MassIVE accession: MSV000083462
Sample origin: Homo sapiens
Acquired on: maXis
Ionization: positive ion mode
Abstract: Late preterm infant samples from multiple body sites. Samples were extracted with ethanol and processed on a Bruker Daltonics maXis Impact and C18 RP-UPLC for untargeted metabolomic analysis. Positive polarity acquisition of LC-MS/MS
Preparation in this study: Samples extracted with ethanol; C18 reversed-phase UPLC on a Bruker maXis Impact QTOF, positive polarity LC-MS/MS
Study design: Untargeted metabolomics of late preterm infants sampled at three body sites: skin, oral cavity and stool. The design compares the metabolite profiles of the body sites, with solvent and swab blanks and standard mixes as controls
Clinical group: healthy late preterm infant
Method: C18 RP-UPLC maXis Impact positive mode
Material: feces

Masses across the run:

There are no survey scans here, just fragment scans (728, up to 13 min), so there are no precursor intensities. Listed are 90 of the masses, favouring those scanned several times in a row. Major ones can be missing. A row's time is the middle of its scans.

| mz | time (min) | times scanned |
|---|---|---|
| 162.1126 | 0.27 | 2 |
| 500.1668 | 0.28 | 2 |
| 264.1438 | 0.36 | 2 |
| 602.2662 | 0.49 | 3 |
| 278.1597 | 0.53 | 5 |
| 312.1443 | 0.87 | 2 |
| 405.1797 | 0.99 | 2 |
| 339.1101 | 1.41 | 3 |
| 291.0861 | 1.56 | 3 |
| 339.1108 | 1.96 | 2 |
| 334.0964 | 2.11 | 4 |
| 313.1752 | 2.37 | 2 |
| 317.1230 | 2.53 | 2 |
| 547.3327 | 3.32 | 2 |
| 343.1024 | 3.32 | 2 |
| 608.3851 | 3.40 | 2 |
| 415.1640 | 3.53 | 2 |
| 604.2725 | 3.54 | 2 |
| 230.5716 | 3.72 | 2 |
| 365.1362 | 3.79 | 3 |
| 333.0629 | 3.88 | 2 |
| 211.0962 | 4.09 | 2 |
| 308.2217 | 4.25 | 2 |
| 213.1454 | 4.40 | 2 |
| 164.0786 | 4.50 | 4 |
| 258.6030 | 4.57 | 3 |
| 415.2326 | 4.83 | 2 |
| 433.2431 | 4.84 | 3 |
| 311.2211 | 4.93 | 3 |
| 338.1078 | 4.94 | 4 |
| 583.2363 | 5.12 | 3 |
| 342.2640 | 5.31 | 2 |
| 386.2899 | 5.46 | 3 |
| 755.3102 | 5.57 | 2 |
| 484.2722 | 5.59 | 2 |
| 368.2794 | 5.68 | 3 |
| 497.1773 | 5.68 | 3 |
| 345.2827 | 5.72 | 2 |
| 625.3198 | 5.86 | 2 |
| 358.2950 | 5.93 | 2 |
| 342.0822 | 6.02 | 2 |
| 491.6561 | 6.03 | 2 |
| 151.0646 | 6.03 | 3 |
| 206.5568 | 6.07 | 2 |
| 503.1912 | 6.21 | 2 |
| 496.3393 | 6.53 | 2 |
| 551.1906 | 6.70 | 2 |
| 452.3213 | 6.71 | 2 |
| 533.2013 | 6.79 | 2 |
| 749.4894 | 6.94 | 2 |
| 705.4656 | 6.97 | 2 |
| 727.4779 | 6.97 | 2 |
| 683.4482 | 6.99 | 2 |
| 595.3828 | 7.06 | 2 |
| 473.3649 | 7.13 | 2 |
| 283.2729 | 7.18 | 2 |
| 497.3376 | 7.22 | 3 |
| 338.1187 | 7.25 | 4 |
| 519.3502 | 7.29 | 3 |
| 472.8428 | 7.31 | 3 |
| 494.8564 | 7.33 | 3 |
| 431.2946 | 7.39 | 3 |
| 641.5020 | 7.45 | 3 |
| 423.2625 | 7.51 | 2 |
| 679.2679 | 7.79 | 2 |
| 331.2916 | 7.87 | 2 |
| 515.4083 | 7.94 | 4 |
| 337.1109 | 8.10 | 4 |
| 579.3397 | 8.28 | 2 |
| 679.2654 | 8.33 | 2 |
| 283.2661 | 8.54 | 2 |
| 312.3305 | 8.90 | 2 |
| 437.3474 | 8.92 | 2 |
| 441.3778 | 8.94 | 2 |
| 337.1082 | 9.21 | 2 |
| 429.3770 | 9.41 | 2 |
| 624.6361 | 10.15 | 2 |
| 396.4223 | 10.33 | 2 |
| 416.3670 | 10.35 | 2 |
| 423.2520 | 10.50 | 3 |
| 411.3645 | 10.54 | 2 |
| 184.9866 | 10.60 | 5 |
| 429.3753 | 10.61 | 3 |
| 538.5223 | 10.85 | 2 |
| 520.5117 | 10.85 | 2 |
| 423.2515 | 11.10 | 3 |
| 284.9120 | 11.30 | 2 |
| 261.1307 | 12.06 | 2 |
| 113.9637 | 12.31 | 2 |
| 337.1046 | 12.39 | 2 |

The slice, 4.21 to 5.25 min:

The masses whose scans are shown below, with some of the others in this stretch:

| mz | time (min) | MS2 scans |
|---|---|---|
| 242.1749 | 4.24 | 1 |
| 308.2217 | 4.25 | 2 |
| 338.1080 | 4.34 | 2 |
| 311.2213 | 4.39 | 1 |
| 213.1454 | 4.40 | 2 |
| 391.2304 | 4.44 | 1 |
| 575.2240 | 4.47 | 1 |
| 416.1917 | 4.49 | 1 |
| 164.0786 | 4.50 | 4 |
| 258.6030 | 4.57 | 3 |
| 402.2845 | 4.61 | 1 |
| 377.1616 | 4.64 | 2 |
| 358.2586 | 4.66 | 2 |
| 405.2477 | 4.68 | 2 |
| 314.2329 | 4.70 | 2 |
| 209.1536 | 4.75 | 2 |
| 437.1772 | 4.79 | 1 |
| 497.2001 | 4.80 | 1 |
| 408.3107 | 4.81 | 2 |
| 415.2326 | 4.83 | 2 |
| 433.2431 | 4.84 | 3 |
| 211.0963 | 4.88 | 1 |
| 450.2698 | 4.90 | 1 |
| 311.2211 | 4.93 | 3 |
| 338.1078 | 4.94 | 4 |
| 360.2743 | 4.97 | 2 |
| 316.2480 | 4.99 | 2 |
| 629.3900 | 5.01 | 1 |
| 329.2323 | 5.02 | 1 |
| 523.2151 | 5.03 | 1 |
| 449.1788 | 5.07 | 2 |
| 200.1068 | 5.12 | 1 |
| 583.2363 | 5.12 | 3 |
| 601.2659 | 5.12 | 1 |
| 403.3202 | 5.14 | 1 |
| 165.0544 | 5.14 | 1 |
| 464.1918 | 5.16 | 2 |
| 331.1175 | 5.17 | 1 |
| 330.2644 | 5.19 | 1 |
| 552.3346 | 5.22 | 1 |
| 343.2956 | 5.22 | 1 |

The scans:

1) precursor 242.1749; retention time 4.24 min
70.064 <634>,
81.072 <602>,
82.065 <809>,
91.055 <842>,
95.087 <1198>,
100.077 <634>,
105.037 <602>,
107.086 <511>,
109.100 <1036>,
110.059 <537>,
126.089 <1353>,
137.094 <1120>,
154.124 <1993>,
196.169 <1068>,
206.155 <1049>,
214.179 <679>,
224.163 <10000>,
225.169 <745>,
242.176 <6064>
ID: Tentative composition C13H24NO3+. This spectrum alone may not be enough to confirm it.

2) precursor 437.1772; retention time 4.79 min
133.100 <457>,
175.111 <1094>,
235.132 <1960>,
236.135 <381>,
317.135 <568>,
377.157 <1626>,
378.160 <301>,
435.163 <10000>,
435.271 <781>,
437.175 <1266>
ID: Likely formula C20H30O9 ([M+Na]+, ion C20H30NaO9+).

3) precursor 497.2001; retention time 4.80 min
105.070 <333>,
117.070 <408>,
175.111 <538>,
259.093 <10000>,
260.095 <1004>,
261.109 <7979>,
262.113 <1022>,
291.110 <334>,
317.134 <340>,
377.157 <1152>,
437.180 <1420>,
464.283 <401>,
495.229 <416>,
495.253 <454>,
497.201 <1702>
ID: Tentative composition C22H34NaO11+. A better scan would help confirm this. Confidence 0.73.
Fragment ions:
m/z 117.070 C9H9+
m/z 175.111 C12H15O+
m/z 259.093 C13H16NaO4+
m/z 261.109 C13H18NaO4+
m/z 377.157 C18H26NaO7+ loss of C4H8O4
m/z 497.201 precursor

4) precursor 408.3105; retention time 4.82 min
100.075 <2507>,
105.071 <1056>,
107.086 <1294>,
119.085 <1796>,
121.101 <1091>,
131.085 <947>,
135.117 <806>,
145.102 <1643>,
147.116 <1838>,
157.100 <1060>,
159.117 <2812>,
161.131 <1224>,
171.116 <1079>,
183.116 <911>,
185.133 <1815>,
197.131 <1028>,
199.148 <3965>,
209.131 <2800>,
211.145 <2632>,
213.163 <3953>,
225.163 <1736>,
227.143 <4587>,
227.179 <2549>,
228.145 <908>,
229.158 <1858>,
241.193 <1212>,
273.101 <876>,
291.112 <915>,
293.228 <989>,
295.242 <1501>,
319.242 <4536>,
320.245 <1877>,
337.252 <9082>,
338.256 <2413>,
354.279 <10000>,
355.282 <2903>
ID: Likely formula C24H41NO4 ([M+H]+, ion C24H42NO4+). Confidence 0.90. Class: Steroids and steroid derivatives.
Fragment ions:
m/z 100.075 C5H10NO+
m/z 105.071 C8H9+
m/z 107.086 C8H11+
m/z 119.085 C9H11+
m/z 121.101 C9H13+
m/z 131.085 C10H11+
m/z 135.117 C10H15+
m/z 145.102 C11H13+
m/z 147.116 C11H15+
m/z 159.117 C12H15+
m/z 171.116 C13H15+
m/z 185.133 C14H17+
m/z 199.148 C15H19+
m/z 213.163 C16H21+
m/z 295.242 C22H31+
m/z 319.242 C24H31+
m/z 337.252 C24H33O+
m/z 354.279 C24H36NO+ loss of 3 H2O
Chance of each structure for C24H41NO4 [M+H]+:
CC(CCC(N)=O)C1CCC2C3C(O)CC4CC(O)CCC4(C)C3CC(O)C12C, p=45%
CC(CCC(=O)O)C1CCC2C3C(O)CC4CC(N)CCC4(C)C3CC(O)C12C, p=5%
none of these, p=50%

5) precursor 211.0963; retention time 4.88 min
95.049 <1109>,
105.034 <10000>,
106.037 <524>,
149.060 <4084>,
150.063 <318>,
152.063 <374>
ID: [M+H]+ of C11H14O4, probably 2-(2-Hydroxyethoxy)ethyl benzoate, O=C(OCCOCCO)c1ccccc1. Confidence 0.75. Class: Benzene and substituted derivatives.
Fragment ions:
m/z 95.049 C6H7O+ loss of C5H8O3
m/z 105.034 C7H5O+ benzoyl
m/z 149.060 C9H9O2+ (piece *CCOC(=O)c1ccccc1)
Chance of each structure for C11H14O4 [M+H]+:
2-(2-Hydroxyethoxy)ethyl benzoate, O=C(OCCOCCO)c1ccccc1, p=75%
none of these, p=25%

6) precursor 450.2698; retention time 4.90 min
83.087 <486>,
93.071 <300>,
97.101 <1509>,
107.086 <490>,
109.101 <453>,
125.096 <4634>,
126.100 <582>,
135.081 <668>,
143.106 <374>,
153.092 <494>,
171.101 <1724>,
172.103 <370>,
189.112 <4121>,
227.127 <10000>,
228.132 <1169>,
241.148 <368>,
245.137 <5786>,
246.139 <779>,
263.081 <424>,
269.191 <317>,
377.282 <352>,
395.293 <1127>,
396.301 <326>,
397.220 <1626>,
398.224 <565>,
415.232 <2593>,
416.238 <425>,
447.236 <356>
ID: Tentative composition C21H40NO9+.
Fragment ions:
m/z 97.101 C7H13+
m/z 107.086 C8H11+
m/z 109.101 C8H13+
m/z 125.096 C8H13O+
m/z 135.081 C9H11O+
m/z 153.092 C9H13O2+
m/z 171.101 C9H15O3+
m/z 189.112 C9H17O4+
m/z 227.127 C12H19O4+
m/z 415.232 C21H35O8+ loss of H2O + NH3

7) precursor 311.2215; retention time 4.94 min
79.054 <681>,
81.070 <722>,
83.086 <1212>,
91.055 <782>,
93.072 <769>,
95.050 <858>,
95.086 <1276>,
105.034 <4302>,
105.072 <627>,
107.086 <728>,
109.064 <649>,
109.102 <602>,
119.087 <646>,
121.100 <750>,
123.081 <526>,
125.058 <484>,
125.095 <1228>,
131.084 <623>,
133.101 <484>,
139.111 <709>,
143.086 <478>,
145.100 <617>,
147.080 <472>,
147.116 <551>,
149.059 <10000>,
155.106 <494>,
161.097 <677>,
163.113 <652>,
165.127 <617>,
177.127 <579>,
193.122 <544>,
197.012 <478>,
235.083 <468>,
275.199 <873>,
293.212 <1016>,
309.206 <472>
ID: Likely formula C18H30O4 ([M+H]+, ion C18H31O4+). Confidence 0.75.
Fragment ions:
m/z 79.054 C6H7+
m/z 81.070 C6H9+
m/z 83.086 C6H11+
m/z 91.055 C7H7+
m/z 95.086 C7H11+
m/z 105.034 C7H5O+
m/z 107.086 C8H11+
m/z 109.064 C7H9O+
m/z 109.102 C8H13+
m/z 121.100 C9H13+ loss of C9H18O4
m/z 123.081 C8H11O+ loss of C10H20O3
m/z 125.095 C8H13O+ loss of C10H18O3
m/z 133.101 C10H13+ loss of C8H18O4
m/z 139.111 C9H15O+ loss of C9H16O3
m/z 143.086 C11H11+
m/z 147.080 C10H11O+
m/z 147.116 C11H15+ loss of C7H16O4
m/z 149.059 C9H9O2+
m/z 155.106 C9H15O2+ loss of C9H16O2
m/z 161.097 C11H13O+
m/z 165.127 C11H17O+ loss of C7H14O3
m/z 177.127 C12H17O+ loss of C6H14O3
m/z 193.122 C12H17O2+ loss of C6H14O2
m/z 275.199 C18H27O2+ loss of 2 H2O
m/z 293.212 C18H29O3+ loss of H2O
Chance of each structure for C18H30O4 [M+H]+:
Sterebin A, CC(=O)C=CC1C(C)(O)C(O)C(O)C2C(C)(C)CCCC21C, p=26%
none of these, p=74%

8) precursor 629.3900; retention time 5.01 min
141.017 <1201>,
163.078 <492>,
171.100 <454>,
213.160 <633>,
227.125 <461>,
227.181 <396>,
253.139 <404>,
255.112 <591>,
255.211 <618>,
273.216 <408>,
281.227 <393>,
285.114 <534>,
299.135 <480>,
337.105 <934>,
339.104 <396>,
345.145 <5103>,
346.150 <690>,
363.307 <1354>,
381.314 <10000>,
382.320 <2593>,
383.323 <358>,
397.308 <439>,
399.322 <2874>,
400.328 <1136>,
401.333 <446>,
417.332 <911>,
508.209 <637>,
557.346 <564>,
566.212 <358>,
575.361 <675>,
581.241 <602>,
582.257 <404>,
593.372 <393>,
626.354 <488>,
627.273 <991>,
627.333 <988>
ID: Ion formula C33H57O11+; adduct and structure open. A better scan would help confirm this.

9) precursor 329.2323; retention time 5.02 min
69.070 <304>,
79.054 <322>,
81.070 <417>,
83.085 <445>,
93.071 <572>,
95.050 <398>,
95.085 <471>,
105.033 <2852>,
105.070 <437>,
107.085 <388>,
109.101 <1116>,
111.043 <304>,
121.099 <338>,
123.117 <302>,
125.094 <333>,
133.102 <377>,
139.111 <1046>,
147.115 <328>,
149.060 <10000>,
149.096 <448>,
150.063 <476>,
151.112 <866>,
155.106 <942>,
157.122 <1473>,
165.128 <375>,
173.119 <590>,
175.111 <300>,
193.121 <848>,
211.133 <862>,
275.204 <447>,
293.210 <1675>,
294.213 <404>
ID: A weak lead: FA 18:2;O3, C18H32O5, [M+H]+. Confidence 0.58.
Fragment ions:
m/z 81.070 C6H9+
m/z 83.085 C6H11+
m/z 93.071 C7H9+
m/z 95.085 C7H11+
m/z 105.033 C7H5O+
m/z 105.070 C8H9+
m/z 109.101 C8H13+
m/z 149.060 C9H9O2+
m/z 149.096 C10H13O+
m/z 151.112 C10H15O+ loss of C8H18O4
m/z 155.106 C9H15O2+ loss of C9H18O3
m/z 157.122 C9H17O2+ loss of C9H16O3
m/z 211.133 C12H19O3+ loss of C6H14O2

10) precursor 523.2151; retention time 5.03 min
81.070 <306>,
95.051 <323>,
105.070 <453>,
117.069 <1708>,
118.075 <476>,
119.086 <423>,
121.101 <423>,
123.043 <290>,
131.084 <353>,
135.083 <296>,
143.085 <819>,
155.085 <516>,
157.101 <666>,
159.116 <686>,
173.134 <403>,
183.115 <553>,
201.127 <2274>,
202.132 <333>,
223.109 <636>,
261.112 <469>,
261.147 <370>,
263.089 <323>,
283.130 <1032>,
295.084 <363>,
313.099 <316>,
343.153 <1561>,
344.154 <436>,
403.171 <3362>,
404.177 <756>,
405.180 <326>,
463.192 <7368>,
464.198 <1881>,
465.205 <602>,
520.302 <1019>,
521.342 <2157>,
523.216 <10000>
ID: Likely formula C24H36O11 ([M+Na]+, ion C24H36NaO11+).

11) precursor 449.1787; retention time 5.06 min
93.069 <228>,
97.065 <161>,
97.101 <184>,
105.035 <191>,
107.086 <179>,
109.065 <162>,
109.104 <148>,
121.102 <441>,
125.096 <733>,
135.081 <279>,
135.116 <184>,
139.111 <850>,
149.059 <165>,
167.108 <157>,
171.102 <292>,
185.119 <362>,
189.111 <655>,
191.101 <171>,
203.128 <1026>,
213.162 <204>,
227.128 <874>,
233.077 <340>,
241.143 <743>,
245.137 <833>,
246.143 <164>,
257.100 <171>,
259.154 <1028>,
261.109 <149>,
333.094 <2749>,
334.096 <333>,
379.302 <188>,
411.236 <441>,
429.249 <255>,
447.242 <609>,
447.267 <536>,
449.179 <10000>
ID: Tentative composition C21H30NaO9+. A better scan would help confirm this. Confidence 0.86.
Fragment ions:
m/z 97.065 C6H9O+
m/z 97.101 C7H13+
m/z 107.086 C8H11+
m/z 109.065 C7H9O+
m/z 121.102 C9H13+
m/z 125.096 C8H13O+
m/z 135.081 C9H11O+
m/z 135.116 C10H15+
m/z 139.111 C9H15O+
m/z 149.059 C9H9O2+
m/z 171.102 C9H15O3+
m/z 189.111 C9H17O4+
m/z 203.128 C10H19O4+
m/z 227.128 C12H19O4+
m/z 241.143 C13H21O4+
m/z 245.137 C10H22NaO5+
m/z 257.100 C10H18NaO6+ loss of C11H12O3
m/z 259.154 C13H23O5+ loss of C8H7NaO4
m/z 333.094 C15H18NaO7+ loss of C6H12O2
m/z 449.179 precursor

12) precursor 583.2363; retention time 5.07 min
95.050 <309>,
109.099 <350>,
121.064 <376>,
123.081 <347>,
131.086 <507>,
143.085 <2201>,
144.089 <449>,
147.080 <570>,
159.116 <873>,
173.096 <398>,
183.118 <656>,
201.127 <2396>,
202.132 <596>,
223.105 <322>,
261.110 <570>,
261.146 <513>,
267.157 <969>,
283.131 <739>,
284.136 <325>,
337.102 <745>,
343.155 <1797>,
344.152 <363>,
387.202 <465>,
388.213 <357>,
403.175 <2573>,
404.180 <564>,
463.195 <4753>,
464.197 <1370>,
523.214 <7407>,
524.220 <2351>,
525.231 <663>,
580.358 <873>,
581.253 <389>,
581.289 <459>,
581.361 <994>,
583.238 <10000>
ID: Tentative composition C26H40NaO13+. Confidence 0.58.
Fragment ions:
m/z 95.050 C6H7O+
m/z 121.064 C8H9O+
m/z 123.081 C8H11O+
m/z 131.086 C10H11+
m/z 143.085 C11H11+
m/z 147.080 C10H11O+
m/z 173.096 C12H13O+
m/z 201.127 C14H17O+
m/z 261.110 C13H18NaO4+
m/z 261.146 C14H22NaO3+
m/z 267.157 C13H24NaO4+
m/z 283.131 C16H20NaO3+
m/z 387.202 C19H31O8+ loss of C7H9NaO5
m/z 523.214 C24H36NaO11+ loss of C2H4O2
m/z 583.238 precursor

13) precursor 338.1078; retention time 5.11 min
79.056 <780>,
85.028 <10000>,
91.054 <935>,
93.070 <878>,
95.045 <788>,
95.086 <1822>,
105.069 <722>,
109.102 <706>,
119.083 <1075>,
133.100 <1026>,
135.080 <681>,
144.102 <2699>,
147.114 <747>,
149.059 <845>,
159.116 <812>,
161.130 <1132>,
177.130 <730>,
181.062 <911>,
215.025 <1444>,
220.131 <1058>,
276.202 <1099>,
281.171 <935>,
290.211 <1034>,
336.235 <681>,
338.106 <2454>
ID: [M+Na]+ of C18H18O5; best candidate, uncertain: Diethylene glycol dibenzoate, O=C(OCCOCCOC(=O)c1ccccc1)c1ccccc1. The selected precursor is its M+1 isotope peak. Confidence 0.69.

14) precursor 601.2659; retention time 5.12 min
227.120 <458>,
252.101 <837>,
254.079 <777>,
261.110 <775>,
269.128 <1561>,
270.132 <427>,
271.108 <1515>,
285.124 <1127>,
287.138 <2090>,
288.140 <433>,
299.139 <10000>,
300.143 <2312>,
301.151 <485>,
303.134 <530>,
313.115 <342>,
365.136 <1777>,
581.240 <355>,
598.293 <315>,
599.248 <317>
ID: Likely formula C33H36N4O7 ([M+H]+, ion C33H37N4O7+). Confidence 0.83. Class: Tetrapyrroles and derivatives.
Fragment ions:
m/z 252.101 C16H14NO2+
m/z 269.128 C16H17N2O2+
m/z 271.108 C15H15N2O3+
m/z 285.124 C16H17N2O3+
m/z 287.138 C16H19N2O3+
m/z 299.139 C17H19N2O3+
m/z 301.151 C12H21N4O5+
m/z 303.134 C16H19N2O4+
m/z 365.136 C20H19N3O4+•

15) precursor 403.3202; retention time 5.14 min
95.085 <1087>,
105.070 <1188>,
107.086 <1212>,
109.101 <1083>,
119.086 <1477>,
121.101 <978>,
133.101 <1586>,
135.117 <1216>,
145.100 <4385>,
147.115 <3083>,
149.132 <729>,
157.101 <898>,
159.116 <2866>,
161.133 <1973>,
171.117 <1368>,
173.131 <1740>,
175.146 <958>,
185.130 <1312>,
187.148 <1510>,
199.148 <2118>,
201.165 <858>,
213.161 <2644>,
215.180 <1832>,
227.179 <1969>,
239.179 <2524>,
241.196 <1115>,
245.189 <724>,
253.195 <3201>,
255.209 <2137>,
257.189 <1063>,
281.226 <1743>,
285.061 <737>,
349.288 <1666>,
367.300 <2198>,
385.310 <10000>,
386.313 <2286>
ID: Likely formula C26H46O5 ([M+H-2H2O]+, ion C26H43O3+). Confidence 0.90. Class: Steroids and steroid derivatives.
Fragment ions:
m/z 95.085 C7H11+
m/z 105.070 C8H9+
m/z 107.086 C8H11+
m/z 109.101 C8H13+
m/z 119.086 C9H11+
m/z 121.101 C9H13+
m/z 133.101 C10H13+
m/z 135.117 C10H15+
m/z 145.100 C11H13+
m/z 149.132 C11H17+
m/z 157.101 C12H13+
m/z 159.116 C12H15+
m/z 161.133 C12H17+
m/z 171.117 C13H15+
m/z 187.148 C14H19+
m/z 199.148 C15H19+
m/z 215.180 C16H23+ loss of C10H20O3
m/z 227.179 C17H23+ loss of C9H20O3
m/z 241.196 C18H25+ loss of C8H18O3
m/z 245.189 C17H25O+ loss of C9H18O2
m/z 349.288 C26H37+ loss of 3 H2O
m/z 367.300 C26H39O+ loss of 2 H2O
m/z 385.310 C26H41O2+ loss of H2O
Chance of each structure for C26H46O5 [M+H-2H2O]+:
CC(CCC(O)CCO)C1CCC2C3C(O)CC4CC(O)CCC4(C)C3CC(O)C12C, p=9%
CC(CCCC(O)CO)C1CCC2C3C(O)CC4CC(O)CCC4(C)C3CC(O)C12C (in silico), p=8%
CC(O)C(O)CCC(C)C1CCC2C3C(O)CC4CC(O)CCC4(C)C3CC(O)C12C, p=7%
CC(CC(O)CCCO)C1CCC2C3C(O)CC4CC(O)CCC4(C)C3CC(O)C12C, p=5%
none of these, p=71%

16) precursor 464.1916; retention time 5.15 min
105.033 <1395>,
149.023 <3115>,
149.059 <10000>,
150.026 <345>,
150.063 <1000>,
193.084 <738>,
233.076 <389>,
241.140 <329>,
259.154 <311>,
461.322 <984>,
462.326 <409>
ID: Likely formula C23H26O9 ([M+NH4]+, ion C23H30NO9+). Confidence 0.90. Class: Benzene and substituted derivatives. A better scan would help confirm this.
Fragment ions:
m/z 105.033 C7H5O+
m/z 149.023 C8H5O3+
m/z 149.059 C9H9O2+
Chance of each structure for C23H26O9 [M+NH4]+:
O=C(OCCOCCOC(=O)c1ccccc1C(=O)OCCOCCO)c1ccccc1 (in silico), p=7%
O=C(OCCOCCOCCOCCOC(=O)c1ccccc1C(=O)O)c1ccccc1 (in silico), p=7%
none of these, p=86%

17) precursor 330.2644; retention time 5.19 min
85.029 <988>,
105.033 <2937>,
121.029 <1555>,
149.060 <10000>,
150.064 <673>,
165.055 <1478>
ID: Ion formula C18H36NO4+; adduct and structure open. Confidence 0.95. Class: Fatty Acyls. A better scan would help confirm this.
Fragment ions:
m/z 85.029 C4H5O2+
m/z 105.033 C7H5O+
m/z 121.029 C7H5O2+
m/z 149.060 C9H9O2+

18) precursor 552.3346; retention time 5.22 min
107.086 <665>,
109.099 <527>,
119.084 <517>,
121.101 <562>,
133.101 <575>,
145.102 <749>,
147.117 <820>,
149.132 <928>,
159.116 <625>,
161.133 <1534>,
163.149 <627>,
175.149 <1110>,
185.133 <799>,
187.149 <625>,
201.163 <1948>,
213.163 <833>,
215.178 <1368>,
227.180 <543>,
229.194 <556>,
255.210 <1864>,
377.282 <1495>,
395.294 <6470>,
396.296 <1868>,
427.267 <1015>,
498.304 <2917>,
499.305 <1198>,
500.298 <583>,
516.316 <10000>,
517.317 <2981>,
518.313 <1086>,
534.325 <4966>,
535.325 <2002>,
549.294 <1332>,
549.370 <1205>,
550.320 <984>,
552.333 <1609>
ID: Tentative composition C30H50NO6S+. A better scan would help confirm this. Confidence 0.88.
Fragment ions:
m/z 107.086 C8H11+
m/z 119.084 C9H11+
m/z 121.101 C9H13+
m/z 133.101 C10H13+
m/z 145.102 C11H13+
m/z 147.117 C11H15+
m/z 149.132 C11H17+
m/z 159.116 C12H15+
m/z 161.133 C12H17+
m/z 163.149 C12H19+
m/z 175.149 C13H19+
m/z 185.133 C14H17+
m/z 187.149 C14H19+
m/z 201.163 C15H21+
m/z 213.163 C16H21+
m/z 227.180 C17H23+
m/z 255.210 C19H27+
m/z 377.282 C27H37O+
m/z 395.294 C27H39O2+
m/z 427.267 C27H39O2S+
m/z 498.304 C30H44NO3S+ loss of 3 H2O
m/z 516.316 C30H46NO4S+ loss of 2 H2O
m/z 534.325 C30H48NO5S+ loss of H2O
m/z 552.333 precursor

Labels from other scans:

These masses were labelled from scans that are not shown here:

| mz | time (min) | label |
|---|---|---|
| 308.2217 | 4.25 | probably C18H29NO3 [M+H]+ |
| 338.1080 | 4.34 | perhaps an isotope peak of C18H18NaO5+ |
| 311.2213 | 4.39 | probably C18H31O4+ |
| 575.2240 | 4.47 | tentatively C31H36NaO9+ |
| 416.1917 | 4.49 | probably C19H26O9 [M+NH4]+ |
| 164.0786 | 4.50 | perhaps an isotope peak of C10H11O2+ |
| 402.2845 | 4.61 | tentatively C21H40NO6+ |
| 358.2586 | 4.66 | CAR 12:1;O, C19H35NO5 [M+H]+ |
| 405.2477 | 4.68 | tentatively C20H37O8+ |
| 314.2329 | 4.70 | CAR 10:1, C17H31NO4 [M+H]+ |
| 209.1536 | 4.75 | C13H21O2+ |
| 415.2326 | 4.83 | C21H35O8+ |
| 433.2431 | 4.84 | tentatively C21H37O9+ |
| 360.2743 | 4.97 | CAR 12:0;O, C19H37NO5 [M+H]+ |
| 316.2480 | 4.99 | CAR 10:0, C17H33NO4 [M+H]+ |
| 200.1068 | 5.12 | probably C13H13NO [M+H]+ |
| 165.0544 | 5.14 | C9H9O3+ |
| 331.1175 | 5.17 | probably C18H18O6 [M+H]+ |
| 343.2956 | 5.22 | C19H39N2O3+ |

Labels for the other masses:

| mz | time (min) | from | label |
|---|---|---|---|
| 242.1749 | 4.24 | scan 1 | tentatively C13H24NO3+ |
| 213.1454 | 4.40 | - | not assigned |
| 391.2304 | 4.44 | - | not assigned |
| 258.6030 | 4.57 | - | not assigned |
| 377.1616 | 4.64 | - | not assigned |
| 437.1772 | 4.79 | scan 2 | probably C20H30O9 [M+Na]+ |
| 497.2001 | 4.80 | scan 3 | tentatively C22H34NaO11+ |
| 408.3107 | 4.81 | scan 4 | probably C24H41NO4 [M+H]+ |
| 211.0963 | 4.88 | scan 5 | likely 2-(2-Hydroxyethoxy)ethyl benzoate, C11H14O4 [M+H]+, usually a lab contaminant |
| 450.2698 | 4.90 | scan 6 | tentatively C21H40NO9+ |
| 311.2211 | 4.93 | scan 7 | probably C18H30O4 [M+H]+ |
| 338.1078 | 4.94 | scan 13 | perhaps an isotope peak of C18H18NaO5+ |
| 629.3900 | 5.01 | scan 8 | probably C33H57O11+ |
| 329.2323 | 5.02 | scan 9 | tentatively FA 18:2;O3, C18H32O5 [M+H]+ |
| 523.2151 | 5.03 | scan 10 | probably C24H36O11 [M+Na]+ |
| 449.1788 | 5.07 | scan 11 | tentatively C21H30NaO9+ |
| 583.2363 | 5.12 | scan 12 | tentatively C26H40NaO13+ |
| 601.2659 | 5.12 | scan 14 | probably C33H36N4O7 [M+H]+ |
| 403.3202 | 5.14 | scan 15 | probably C26H46O5 [M+H-2H2O]+ |
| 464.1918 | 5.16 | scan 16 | probably C23H26O9 [M+NH4]+ |
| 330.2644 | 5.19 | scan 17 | probably C18H36NO4+ |
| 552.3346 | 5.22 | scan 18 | tentatively C30H50NO6S+ |